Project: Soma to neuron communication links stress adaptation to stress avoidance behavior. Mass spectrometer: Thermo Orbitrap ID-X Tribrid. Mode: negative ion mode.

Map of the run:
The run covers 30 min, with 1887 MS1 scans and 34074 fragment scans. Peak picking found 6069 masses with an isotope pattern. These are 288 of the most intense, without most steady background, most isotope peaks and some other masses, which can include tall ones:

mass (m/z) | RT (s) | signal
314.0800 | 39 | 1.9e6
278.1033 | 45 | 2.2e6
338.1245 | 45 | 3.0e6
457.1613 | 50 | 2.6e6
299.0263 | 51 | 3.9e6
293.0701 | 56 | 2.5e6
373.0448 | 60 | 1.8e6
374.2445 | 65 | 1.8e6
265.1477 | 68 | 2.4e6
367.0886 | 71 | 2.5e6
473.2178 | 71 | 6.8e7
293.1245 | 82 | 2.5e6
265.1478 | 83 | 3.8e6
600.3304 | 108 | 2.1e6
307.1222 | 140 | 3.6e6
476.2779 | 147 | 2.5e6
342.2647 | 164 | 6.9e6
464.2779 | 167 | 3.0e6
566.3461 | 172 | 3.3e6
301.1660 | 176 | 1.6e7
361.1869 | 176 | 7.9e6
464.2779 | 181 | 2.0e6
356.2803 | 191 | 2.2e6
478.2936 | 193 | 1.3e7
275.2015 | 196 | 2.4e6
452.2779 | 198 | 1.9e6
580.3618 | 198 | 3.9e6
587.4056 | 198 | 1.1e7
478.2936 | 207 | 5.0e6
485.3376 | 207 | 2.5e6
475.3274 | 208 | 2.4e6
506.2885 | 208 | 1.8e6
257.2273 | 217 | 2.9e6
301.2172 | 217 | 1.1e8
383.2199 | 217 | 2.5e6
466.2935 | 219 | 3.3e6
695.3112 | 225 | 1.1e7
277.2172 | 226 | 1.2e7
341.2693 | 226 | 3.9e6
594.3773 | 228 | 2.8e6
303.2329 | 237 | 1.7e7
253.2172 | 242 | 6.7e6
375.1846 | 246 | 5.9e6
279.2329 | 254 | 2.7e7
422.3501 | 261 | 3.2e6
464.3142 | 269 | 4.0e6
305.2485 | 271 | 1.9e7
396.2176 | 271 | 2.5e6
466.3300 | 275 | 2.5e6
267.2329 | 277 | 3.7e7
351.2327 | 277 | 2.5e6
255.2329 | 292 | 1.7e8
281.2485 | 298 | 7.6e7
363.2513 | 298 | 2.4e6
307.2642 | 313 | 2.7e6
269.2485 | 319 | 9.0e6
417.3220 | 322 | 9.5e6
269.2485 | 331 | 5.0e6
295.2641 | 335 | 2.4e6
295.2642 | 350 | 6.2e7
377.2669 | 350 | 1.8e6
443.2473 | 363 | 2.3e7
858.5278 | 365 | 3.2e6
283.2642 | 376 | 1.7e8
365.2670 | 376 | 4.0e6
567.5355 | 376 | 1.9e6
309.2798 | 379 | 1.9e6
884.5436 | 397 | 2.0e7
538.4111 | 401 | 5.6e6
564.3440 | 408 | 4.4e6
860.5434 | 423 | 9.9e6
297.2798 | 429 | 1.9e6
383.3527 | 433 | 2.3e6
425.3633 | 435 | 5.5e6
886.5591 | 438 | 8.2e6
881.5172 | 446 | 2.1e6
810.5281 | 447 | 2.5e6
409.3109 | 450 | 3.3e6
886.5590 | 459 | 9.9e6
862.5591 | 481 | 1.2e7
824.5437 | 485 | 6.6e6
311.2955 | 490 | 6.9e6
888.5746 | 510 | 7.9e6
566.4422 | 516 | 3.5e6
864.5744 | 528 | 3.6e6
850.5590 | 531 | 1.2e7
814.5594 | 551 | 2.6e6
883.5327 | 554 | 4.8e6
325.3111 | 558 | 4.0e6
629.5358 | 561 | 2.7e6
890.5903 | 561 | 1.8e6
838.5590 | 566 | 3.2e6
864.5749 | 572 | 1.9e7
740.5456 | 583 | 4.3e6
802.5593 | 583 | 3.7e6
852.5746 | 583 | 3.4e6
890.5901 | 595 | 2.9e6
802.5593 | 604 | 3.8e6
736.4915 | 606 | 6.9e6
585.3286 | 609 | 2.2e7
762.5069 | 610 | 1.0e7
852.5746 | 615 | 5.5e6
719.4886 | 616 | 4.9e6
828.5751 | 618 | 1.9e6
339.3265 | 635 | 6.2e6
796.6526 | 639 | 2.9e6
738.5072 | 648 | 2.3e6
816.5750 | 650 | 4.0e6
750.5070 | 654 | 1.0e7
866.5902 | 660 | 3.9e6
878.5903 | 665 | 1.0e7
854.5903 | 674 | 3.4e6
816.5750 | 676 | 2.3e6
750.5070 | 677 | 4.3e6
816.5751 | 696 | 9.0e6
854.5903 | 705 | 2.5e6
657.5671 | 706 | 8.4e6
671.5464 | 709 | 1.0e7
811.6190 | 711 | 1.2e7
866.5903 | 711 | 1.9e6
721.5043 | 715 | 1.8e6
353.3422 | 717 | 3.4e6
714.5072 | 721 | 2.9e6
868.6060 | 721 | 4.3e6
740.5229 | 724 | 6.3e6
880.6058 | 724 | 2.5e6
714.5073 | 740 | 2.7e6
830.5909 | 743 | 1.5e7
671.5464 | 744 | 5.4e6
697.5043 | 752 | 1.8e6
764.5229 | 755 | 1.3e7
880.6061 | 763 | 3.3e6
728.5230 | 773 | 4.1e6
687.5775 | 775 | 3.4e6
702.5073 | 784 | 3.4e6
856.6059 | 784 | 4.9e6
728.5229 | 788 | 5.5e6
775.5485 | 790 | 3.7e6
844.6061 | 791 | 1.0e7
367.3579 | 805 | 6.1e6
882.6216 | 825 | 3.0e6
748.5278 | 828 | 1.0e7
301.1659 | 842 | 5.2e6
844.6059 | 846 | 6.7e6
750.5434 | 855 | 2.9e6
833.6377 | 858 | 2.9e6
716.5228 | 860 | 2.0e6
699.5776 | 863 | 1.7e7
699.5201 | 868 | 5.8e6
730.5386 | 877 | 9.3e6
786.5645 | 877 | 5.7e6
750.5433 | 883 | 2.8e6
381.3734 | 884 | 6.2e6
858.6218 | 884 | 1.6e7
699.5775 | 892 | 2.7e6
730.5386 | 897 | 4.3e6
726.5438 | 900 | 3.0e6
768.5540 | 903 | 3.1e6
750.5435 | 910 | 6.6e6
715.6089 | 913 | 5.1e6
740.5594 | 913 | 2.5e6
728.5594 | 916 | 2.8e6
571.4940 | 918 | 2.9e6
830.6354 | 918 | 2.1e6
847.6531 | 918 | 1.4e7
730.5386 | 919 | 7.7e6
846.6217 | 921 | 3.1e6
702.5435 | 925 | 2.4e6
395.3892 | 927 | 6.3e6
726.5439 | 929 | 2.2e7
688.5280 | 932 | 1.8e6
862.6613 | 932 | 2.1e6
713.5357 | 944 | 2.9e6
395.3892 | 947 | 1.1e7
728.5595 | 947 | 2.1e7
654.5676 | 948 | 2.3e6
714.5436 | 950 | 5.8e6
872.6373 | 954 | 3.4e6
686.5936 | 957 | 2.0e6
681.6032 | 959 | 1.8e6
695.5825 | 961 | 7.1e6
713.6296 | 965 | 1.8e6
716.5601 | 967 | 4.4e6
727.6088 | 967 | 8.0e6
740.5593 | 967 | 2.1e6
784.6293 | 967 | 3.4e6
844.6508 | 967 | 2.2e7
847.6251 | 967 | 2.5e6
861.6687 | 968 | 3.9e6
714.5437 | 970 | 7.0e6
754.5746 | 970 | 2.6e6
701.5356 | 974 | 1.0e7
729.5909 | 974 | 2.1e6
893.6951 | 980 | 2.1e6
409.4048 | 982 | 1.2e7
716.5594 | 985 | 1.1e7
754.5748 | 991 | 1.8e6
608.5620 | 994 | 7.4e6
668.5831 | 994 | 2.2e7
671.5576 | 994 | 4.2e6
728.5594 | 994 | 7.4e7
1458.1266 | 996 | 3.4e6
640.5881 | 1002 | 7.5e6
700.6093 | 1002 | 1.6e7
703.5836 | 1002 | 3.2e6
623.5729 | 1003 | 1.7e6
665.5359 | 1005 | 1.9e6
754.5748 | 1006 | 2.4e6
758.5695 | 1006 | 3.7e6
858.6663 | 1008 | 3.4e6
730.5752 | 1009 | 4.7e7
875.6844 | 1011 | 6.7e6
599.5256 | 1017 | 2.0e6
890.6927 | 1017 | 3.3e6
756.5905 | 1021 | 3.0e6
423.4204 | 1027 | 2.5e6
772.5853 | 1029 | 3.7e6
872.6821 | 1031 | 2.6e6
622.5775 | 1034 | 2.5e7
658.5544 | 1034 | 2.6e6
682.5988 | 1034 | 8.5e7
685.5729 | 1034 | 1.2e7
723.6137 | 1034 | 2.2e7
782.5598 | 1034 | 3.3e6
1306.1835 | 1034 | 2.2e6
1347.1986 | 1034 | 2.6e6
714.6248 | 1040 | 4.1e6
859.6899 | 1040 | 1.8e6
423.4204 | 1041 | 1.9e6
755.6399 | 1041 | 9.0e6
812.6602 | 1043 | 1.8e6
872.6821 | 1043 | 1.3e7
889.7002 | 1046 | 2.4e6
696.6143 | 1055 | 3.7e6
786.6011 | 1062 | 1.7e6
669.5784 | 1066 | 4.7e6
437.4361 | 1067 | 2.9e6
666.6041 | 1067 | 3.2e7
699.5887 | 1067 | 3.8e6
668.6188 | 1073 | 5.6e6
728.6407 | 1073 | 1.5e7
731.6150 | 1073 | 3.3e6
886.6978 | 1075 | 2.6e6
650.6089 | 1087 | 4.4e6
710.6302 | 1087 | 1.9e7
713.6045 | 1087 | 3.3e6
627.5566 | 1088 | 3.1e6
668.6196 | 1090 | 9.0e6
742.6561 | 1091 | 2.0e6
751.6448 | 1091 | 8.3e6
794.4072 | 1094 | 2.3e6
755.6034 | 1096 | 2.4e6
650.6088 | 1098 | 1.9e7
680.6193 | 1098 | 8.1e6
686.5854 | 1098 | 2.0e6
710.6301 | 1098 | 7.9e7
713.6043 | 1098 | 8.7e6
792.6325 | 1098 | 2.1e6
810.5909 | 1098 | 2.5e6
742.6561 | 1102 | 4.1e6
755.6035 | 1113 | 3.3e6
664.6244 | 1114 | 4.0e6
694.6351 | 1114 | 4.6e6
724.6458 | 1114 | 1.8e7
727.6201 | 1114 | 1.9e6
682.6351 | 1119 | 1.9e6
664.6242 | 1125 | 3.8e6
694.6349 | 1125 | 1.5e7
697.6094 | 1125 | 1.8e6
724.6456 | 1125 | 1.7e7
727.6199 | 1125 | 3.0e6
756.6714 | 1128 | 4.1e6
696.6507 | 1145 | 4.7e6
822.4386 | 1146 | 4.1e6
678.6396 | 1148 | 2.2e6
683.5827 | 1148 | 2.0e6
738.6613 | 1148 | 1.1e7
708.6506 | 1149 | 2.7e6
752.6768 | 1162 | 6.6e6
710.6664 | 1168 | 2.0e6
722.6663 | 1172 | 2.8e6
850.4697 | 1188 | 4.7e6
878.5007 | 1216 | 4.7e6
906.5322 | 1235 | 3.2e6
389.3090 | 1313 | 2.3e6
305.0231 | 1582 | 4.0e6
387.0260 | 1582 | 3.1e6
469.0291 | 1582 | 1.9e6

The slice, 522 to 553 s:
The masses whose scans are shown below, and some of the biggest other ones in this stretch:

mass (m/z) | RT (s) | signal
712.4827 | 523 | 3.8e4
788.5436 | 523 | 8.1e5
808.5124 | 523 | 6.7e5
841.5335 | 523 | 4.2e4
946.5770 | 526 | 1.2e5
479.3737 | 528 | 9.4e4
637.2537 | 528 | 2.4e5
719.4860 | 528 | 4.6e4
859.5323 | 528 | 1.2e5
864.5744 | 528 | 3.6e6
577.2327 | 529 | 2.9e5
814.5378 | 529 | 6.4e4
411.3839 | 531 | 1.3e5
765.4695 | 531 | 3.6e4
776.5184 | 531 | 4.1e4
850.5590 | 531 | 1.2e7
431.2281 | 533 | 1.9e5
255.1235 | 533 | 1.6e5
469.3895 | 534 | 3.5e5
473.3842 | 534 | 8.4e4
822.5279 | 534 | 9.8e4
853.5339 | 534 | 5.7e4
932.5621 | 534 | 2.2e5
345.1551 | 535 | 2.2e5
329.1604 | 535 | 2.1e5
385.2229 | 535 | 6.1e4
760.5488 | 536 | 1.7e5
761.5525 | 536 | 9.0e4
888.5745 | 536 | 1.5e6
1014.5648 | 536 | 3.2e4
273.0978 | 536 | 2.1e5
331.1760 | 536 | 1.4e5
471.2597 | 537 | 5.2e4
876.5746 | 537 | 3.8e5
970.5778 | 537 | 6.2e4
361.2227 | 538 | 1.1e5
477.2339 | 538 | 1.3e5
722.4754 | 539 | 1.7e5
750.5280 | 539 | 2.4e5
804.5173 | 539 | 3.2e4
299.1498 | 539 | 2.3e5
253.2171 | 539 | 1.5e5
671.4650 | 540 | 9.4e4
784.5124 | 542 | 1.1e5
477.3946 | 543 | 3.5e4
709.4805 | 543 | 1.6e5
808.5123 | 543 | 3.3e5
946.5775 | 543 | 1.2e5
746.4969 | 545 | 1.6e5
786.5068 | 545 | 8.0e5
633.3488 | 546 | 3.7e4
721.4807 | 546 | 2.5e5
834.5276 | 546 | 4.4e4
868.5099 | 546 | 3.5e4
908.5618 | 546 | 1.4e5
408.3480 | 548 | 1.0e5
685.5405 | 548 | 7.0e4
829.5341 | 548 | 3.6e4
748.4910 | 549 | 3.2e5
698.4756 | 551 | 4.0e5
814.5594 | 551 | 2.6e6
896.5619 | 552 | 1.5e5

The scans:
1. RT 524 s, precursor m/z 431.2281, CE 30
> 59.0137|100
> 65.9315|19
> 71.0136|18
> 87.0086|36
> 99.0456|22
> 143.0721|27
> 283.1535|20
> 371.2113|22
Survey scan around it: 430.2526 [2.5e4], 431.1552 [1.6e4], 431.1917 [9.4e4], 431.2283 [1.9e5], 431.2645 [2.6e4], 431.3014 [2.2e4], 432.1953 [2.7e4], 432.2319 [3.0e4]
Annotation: Composition C21H35O9-; not identified further.

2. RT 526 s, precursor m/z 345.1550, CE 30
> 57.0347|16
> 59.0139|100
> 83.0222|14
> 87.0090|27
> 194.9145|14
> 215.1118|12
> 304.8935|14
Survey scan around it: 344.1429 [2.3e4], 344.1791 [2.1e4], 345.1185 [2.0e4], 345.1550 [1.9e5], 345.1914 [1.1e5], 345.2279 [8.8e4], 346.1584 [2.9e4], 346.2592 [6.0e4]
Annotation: Composition C16H25O8-; not identified further.

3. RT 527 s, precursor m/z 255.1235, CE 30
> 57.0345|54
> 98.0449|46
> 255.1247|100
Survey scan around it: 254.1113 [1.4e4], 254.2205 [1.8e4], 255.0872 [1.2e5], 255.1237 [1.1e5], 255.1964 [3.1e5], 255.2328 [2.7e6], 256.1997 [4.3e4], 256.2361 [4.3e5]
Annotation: Ion formula probably C13H19O5-. A better scan would help confirm this. The spectrum may be mixed.

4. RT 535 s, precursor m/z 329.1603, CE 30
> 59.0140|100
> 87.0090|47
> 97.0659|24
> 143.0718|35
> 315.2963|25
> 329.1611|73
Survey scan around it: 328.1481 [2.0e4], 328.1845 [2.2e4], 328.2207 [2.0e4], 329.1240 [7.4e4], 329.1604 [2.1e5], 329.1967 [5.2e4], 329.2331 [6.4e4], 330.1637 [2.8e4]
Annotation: Composition C16H25O7-; not identified further.

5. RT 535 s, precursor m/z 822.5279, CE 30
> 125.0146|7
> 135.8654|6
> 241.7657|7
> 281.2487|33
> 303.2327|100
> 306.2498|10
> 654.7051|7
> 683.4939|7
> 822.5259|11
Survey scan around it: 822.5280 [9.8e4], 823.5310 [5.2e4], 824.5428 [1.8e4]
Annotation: Composition C45H77NO10P-; not identified further. A better scan would help confirm this.

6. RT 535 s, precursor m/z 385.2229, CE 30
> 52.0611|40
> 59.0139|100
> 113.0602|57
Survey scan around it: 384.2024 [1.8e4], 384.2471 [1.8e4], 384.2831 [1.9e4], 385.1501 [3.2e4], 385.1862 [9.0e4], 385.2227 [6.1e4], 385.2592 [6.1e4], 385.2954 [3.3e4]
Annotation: Composition C20H33O7-; not identified further.

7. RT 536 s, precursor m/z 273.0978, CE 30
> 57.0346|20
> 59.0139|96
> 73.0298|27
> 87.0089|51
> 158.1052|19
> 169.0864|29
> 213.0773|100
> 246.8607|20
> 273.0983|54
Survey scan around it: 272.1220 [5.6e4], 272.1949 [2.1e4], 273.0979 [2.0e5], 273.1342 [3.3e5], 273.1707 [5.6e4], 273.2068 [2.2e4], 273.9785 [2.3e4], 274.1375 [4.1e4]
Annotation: Composition C12H17O7-; not identified further.

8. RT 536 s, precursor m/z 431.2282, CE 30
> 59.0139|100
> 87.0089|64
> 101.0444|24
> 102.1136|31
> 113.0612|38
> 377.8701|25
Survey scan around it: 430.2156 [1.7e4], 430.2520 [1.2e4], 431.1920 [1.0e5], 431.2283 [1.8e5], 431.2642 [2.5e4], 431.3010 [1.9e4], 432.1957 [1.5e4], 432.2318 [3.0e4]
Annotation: Composition C21H35O9-; not identified further.

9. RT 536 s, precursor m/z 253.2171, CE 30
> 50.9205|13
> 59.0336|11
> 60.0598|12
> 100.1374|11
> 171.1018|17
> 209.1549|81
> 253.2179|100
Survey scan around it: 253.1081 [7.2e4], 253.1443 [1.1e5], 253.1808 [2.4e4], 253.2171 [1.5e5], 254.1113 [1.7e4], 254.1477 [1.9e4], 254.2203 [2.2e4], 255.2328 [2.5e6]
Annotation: Composition C16H29O2-; not identified further. May be an in-source fragment.

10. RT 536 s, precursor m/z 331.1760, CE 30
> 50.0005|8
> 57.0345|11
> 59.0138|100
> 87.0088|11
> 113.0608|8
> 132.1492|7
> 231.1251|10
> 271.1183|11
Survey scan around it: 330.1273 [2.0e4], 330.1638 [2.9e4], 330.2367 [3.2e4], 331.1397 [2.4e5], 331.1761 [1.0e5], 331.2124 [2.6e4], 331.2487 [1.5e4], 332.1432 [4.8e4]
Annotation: Composition C16H27O7-; not identified further.

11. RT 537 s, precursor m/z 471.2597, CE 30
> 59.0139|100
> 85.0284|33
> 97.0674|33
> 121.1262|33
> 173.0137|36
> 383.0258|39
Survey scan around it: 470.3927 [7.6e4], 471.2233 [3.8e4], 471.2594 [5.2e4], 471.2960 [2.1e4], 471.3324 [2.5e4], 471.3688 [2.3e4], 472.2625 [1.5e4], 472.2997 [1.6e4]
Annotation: Ion formula probably C24H39O9-. This ion alone may not settle the call. Some main peaks are unassigned, so the spectrum may be mixed. The spectrum may be mixed.

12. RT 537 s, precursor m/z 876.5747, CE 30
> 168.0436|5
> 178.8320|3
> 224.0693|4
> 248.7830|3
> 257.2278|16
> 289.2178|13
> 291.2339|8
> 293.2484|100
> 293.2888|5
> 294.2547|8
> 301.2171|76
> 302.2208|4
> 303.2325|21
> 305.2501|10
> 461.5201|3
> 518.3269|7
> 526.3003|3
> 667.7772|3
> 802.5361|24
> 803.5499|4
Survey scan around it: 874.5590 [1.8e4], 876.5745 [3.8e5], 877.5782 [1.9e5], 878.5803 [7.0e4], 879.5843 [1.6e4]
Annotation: The fragments point to phosphatidylcholine: PC 19:2_20:5, C47H80NO8P, [M+CH3COO]-.

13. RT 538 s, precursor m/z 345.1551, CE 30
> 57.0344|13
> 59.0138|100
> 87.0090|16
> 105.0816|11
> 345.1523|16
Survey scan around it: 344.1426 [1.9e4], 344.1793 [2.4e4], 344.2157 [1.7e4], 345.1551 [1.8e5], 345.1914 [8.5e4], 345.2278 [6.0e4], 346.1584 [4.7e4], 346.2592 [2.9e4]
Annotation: Composition C16H25O8-; not identified further.

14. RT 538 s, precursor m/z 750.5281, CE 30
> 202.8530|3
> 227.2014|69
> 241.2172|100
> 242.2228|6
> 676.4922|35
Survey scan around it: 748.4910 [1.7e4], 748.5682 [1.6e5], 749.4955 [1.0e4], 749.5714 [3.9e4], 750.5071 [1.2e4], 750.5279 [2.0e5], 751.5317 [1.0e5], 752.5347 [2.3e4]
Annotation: Lipid: PC 14:0_15:0 (C37H74NO8P, [M+CH3COO]-). Branching and the place of the chain on the backbone are not determined.

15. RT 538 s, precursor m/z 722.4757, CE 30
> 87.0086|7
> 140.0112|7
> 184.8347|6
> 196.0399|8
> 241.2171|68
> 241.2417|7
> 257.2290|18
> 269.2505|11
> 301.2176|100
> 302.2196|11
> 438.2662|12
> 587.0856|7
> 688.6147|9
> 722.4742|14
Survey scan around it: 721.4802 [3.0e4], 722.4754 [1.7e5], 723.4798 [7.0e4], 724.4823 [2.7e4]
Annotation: Level 3: PE 15:0_20:5 | C40H70NO8P | [M-H]-. Double-bond positions are not determined.

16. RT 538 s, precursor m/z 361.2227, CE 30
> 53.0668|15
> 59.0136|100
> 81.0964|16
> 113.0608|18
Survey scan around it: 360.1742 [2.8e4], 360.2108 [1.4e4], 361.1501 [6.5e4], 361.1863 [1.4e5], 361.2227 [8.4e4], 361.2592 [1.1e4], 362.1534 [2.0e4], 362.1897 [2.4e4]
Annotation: Composition C18H33O7-; not identified further.

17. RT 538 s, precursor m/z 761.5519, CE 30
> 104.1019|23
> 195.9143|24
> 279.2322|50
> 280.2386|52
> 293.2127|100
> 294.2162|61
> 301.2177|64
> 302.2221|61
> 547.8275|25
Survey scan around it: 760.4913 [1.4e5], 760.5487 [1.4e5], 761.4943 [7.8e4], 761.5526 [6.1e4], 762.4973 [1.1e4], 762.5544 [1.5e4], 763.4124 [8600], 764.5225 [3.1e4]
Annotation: Ion formula probably C41H79NO9P-. The selected precursor is its M+1 isotope peak. The spectrum may be mixed.

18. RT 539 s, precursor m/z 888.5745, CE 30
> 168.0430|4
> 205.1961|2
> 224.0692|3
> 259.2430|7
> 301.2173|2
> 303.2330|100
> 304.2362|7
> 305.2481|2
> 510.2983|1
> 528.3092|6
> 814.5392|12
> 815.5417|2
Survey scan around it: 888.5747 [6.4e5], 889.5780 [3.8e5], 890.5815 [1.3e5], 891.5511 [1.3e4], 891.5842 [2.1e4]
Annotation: [M+CH3COO]- of PC 20:4_20:4, C48H80NO8P (rule-based lipid annotation).

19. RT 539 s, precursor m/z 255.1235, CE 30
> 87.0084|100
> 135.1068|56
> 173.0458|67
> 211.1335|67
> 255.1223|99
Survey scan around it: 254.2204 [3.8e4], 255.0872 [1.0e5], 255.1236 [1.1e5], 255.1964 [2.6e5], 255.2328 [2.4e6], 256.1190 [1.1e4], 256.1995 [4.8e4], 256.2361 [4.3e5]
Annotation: Composition C13H19O5-; not identified further.
Possible structures for C13H20O5 [M-H]- (probability):
Tricladic acid B, C=C(C(=O)O)C(=CCCCCC(O)CC)C(=O)O: 0.05
Tricladic acid A, C=C(C(=O)O)C(=CCCCCCC(C)O)C(=O)O: 0.05
other: 0.90

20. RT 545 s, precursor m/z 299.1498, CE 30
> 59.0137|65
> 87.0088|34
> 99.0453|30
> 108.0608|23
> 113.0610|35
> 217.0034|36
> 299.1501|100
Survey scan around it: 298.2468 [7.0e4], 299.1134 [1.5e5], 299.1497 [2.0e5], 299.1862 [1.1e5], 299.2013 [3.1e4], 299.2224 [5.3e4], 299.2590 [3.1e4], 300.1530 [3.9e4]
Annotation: Ion formula probably C15H23O6-. A better scan would help confirm this. The spectrum may be mixed.

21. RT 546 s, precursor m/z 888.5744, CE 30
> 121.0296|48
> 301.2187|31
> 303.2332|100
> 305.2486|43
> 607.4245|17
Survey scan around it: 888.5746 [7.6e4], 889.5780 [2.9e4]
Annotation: A weak lead: PC 40:8, C48H80NO8P, [M+CH3COO]-. A better scan would help confirm this.

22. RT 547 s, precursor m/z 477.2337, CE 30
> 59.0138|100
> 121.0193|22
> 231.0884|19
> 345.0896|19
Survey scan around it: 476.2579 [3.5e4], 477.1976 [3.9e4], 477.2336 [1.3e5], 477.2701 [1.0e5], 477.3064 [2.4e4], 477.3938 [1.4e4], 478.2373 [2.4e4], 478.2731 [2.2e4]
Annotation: Ion formula probably C22H37O11-. The spectrum may be mixed.

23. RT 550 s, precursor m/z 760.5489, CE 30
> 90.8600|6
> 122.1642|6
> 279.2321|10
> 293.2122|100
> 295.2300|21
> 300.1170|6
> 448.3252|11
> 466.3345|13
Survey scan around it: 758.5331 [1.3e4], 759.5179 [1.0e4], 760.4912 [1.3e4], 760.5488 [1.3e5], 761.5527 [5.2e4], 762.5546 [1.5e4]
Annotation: Probably PE O-36:2;O2, C41H80NO9P, as [M-H]-.

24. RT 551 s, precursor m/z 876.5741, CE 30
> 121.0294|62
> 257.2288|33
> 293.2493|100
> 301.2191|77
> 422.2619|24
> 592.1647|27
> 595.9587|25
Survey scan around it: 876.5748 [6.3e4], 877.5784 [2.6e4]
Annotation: Composition C49H83NO10P-; not identified further. Likely class: Glycerophospholipids. A better scan would help confirm this.

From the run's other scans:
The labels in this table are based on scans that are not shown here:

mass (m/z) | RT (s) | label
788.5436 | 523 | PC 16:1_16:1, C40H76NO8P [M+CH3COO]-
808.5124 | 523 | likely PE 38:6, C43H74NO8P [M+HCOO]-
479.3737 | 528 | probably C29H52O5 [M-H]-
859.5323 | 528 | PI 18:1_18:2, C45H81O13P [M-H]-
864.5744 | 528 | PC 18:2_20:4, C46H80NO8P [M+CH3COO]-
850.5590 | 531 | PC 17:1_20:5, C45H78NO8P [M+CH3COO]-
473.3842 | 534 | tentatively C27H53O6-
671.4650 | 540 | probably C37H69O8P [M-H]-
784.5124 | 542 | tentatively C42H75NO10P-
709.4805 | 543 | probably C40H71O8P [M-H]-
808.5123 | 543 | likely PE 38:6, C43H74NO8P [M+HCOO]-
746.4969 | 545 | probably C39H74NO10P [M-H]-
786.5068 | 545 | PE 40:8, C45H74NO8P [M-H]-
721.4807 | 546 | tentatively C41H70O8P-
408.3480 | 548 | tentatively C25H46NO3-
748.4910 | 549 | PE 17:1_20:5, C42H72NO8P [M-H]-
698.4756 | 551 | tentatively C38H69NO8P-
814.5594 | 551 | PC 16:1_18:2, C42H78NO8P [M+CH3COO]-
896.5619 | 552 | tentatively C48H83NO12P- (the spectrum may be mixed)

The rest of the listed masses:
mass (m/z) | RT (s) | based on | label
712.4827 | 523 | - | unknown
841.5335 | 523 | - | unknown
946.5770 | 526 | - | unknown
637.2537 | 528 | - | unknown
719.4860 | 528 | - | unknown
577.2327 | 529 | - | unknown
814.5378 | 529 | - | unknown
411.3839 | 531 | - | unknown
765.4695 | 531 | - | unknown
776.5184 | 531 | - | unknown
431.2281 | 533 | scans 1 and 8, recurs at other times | C21H35O9- (perhaps background, or a peak's tail)
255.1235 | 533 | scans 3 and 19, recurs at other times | tentatively C13H19O5- (the spectrum may be mixed) (perhaps background, or a peak's tail)
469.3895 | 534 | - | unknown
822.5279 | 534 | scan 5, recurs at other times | probably C45H77NO10P- (perhaps background, or a peak's tail)
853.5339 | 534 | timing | probably [M+NO3]- of the molecule that gives 850.5590 (PC 17:1_20:5)
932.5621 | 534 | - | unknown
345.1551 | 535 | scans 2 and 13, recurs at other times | C16H25O8- (perhaps background, or a peak's tail)
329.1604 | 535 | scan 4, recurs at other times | C16H25O7- (perhaps background, or a peak's tail)
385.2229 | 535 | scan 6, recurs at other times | C20H33O7- (perhaps background, or a peak's tail)
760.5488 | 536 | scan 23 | likely PE O-36:2;O2, C41H80NO9P [M-H]-
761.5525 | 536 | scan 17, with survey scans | probably an isotope peak of 760.5488
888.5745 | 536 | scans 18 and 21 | PC 20:4_20:4, C48H80NO8P [M+CH3COO]-
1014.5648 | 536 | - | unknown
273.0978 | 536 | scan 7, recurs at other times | C12H17O7- (perhaps background, or a peak's tail)
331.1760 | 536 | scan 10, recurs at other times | C16H27O7- (perhaps background, or a peak's tail)
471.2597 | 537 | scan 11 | tentatively C24H39O9- (the spectrum may be mixed)
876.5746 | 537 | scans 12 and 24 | PC 19:2_20:5, C47H80NO8P [M+CH3COO]-
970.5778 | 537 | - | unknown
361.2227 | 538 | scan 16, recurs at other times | C18H33O7- (perhaps background, or a peak's tail)
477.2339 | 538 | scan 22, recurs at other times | tentatively C22H37O11- (the spectrum may be mixed) (perhaps background, or a peak's tail)
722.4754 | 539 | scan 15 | PE 15:0_20:5, C40H70NO8P [M-H]-
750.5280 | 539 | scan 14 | PC 14:0_15:0, C37H74NO8P [M+CH3COO]-
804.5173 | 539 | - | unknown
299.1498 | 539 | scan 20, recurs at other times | tentatively C15H23O6- (the spectrum may be mixed) (perhaps background, or a peak's tail)
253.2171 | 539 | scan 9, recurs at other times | C16H29O2- (perhaps background, or a peak's tail)
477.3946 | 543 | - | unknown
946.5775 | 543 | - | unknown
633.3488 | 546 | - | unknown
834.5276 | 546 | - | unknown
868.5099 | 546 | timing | probably [M-H+CH3COONa]- of the molecule that gives 786.5068 (PE 40:8)
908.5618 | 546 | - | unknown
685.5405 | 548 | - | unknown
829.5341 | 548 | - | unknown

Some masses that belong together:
- At 531 s, 2 masses probably come from one molecule, PC 17:1_20:5 (C45H78NO8P): 850.5590 [M+CH3COO]- and 853.5339 [M+NO3]-.
- At 545 s, 2 masses probably come from one molecule, PE 40:8 (C45H74NO8P): 786.5068 [M-H]- and 868.5099 [M-H+CH3COONa]-.